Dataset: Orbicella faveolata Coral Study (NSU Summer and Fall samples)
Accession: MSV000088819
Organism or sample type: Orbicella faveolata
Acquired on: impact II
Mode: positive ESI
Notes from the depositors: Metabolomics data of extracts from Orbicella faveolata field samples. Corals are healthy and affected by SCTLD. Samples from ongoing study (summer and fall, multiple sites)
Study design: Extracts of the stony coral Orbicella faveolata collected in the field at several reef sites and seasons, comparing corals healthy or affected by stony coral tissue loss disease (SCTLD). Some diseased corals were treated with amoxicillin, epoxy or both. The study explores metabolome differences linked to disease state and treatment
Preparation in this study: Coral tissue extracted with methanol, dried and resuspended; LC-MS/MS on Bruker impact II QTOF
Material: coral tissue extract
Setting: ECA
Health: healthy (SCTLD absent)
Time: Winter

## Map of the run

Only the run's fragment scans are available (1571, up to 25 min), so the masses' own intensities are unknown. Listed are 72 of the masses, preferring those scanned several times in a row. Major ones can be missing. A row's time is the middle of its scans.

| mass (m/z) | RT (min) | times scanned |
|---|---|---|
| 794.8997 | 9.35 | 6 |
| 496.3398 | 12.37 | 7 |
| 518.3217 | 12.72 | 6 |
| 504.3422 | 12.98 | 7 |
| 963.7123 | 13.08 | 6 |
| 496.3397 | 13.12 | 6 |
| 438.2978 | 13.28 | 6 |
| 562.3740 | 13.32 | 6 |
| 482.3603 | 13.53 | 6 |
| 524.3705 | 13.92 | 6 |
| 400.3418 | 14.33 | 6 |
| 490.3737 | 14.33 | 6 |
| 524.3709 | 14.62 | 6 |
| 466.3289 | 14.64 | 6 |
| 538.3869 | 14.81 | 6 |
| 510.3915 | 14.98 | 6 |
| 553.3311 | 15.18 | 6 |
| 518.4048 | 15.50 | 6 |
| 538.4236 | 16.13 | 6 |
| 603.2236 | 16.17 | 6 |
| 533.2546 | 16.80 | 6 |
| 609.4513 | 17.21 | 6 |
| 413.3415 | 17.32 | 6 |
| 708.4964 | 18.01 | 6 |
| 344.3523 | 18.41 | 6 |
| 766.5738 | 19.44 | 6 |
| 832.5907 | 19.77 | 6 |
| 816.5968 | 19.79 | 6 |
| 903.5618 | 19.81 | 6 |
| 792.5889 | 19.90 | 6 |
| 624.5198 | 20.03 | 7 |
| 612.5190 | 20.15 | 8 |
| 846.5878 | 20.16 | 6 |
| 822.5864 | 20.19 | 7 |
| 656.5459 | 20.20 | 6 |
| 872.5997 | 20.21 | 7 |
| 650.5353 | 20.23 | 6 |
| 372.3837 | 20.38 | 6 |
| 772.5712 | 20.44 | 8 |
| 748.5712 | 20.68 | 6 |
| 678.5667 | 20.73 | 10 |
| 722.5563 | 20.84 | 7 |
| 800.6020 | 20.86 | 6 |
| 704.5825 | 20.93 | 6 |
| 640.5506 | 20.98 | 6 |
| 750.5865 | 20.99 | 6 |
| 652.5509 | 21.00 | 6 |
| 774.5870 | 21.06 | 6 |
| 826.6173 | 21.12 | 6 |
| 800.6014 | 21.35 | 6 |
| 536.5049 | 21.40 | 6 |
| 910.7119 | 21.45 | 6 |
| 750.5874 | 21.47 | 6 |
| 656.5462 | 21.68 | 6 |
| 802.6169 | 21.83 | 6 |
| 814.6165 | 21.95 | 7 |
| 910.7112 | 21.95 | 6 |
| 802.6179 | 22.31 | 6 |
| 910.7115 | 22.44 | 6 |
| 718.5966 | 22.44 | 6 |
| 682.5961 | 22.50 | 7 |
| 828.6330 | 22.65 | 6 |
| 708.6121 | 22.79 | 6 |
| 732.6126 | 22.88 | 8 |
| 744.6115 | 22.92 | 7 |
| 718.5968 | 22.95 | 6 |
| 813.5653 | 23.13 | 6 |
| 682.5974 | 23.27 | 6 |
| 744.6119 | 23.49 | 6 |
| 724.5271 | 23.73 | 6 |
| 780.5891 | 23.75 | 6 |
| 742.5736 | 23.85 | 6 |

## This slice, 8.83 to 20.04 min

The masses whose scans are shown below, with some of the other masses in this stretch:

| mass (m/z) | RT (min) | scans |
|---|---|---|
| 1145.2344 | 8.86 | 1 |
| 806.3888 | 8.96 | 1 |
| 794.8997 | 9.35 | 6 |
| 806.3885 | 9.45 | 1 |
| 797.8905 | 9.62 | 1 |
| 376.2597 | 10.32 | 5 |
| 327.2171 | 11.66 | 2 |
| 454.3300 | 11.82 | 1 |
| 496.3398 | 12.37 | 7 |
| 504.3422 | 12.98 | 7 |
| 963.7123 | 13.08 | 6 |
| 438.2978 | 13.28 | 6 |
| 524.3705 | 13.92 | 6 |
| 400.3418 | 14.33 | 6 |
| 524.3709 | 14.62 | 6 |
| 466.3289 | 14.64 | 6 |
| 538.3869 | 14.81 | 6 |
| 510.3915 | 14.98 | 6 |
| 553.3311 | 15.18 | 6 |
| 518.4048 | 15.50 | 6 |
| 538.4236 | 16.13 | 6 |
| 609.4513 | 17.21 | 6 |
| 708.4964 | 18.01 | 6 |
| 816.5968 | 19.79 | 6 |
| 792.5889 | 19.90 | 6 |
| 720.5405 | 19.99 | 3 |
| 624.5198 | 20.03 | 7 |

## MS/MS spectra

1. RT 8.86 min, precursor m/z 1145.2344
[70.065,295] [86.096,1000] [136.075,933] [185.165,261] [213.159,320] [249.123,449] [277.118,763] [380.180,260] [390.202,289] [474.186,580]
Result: By mass alone: 86.096 C5H12N+, 70.065 C4H8N+. No formula scored well. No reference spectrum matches.

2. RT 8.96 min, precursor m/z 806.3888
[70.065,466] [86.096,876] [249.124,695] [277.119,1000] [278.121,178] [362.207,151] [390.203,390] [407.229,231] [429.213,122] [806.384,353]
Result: By mass alone: 86.096 C5H12N+, 70.065 C4H8N+. No formula scored well. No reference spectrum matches.

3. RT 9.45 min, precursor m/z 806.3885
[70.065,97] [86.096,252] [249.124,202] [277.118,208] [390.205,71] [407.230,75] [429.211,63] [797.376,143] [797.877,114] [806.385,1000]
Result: By mass alone: 86.096 C5H12N+, 70.065 C4H8N+. No formula scored well. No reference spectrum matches.

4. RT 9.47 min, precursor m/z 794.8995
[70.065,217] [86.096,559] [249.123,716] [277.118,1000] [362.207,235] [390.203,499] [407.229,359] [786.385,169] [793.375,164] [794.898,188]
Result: By mass alone: 86.096 C5H12N+, 70.065 C4H8N+. No formula scored well. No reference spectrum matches.

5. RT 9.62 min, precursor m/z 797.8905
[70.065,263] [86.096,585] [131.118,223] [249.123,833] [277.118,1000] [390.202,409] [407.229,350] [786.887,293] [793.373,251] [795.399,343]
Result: By mass alone: 86.096 C5H12N+, 70.065 C4H8N+. No formula scored well. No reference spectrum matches.

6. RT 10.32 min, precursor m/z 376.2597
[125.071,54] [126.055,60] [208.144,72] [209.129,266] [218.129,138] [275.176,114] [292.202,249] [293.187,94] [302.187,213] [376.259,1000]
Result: [M+H]+ of C21H33N3O3, probably CC(C)(C)C(=O)Nc1cc(NC(=O)C(C)(C)C)cc(NC(=O)C(C)(C)C)c1. Likely class: Benzene and substituted derivatives.
Peak formulas, by exact mass: 125.071 C6H9N2O+; 126.055 C6H8NO2+; 208.144 C11H18N3O+; 209.129 C11H17N2O2+; 218.129 C12H16N3O+; 275.176 C16H23N2O2+; 292.202 C16H26N3O2+ loss of C5H8O; 293.187 C16H25N2O3+ loss of C5H9N; 302.187 C17H24N3O2+ loss of C4H10O; 376.259 C21H34N3O3+ precursor
Possible structures for C21H33N3O3 [M+H]+ (probability): CC(C)(C)C(=O)Nc1cc(NC(=O)C(C)(C)C)cc(NC(=O)C(C)(C)C)c1 0.71; other 0.29

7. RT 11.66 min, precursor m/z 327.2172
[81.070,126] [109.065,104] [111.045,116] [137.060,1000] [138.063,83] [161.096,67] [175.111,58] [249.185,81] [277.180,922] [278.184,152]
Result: Best ion formula, uncertain: C18H31O5+.
Peak formulas, by exact mass: 81.070 C6H9+; 109.065 C7H9O+; 137.060 C8H9O2+; 161.096 C11H13O+; 175.111 C12H15O+; 249.185 C16H25O2+ loss of C2H6O3; 277.180 C17H25O3+
Possible structures for C18H30O5 [M+H]+ (probability): 11-(2-methoxy-3,4-dimethyl-5-oxofuran-2-yl)undecanoic acid, COC1(CCCCCCCCCCC(=O)O)OC(=O)C(C)=C1C 0.23; COC(=O)CCCCCCCCCCC1(O)OC(=O)C(C)=C1C 0.06; other 0.71

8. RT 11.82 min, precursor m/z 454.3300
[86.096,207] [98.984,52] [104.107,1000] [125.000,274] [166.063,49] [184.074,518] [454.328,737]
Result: Likely the lipid LPC O-14:0 (C22H48NO6P, [M+H]+).
Peak formulas, by exact mass: 86.096 C5H12N+; 98.984 H4O4P+; 104.107 C5H14NO+; 125.000 C2H6O4P+; 166.063 C5H13NO3P+; 454.328 C22H49NO6P+ precursor

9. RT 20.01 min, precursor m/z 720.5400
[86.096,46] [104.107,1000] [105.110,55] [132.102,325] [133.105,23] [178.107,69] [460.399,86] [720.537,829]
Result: Tentative: DGCC 32:4 (C42H73NO8, [M+H]+). Belongs to DGCC betaine lipid.
Peak formulas, by exact mass: 104.107 C5H14NO+; 132.102 C6H14NO2+; 178.107 C7H16NO4+; 720.537 C42H74NO8+ precursor

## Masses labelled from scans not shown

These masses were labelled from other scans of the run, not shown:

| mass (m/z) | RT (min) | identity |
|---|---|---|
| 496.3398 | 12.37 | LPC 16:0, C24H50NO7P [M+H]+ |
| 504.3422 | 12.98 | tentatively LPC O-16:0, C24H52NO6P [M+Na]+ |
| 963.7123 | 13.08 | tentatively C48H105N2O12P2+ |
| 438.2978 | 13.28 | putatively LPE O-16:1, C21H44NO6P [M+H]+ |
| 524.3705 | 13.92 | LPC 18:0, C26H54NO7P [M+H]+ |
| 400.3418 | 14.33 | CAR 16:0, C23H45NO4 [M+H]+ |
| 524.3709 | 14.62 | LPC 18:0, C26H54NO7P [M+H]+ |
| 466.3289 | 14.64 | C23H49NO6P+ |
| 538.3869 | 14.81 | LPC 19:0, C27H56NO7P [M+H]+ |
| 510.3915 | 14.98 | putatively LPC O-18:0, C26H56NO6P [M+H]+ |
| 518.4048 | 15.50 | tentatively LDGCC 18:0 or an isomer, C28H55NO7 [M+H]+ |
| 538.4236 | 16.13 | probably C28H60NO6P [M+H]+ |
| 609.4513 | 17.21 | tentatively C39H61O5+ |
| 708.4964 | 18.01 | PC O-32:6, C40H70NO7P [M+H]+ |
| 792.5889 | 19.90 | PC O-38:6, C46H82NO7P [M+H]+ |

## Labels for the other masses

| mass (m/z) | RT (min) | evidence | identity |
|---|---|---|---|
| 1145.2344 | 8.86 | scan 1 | not assigned |
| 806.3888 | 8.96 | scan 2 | not assigned |
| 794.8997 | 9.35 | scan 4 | not assigned |
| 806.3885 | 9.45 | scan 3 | not assigned |
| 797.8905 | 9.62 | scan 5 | not assigned |
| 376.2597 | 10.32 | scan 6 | likely CC(C)(C)C(=O)Nc1cc(NC(=O)C(C)(C)C)cc(NC(=O)C(C)(C)C)c1, C21H33N3O3 [M+H]+, usually a lab contaminant |
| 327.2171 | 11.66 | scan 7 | tentatively C18H31O5+ |
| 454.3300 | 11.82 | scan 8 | likely LPC O-14:0, C22H48NO6P [M+H]+ |
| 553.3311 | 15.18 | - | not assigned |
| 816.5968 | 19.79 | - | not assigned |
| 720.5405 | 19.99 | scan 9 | tentatively DGCC 32:4 or an isomer, C42H73NO8 [M+H]+ |
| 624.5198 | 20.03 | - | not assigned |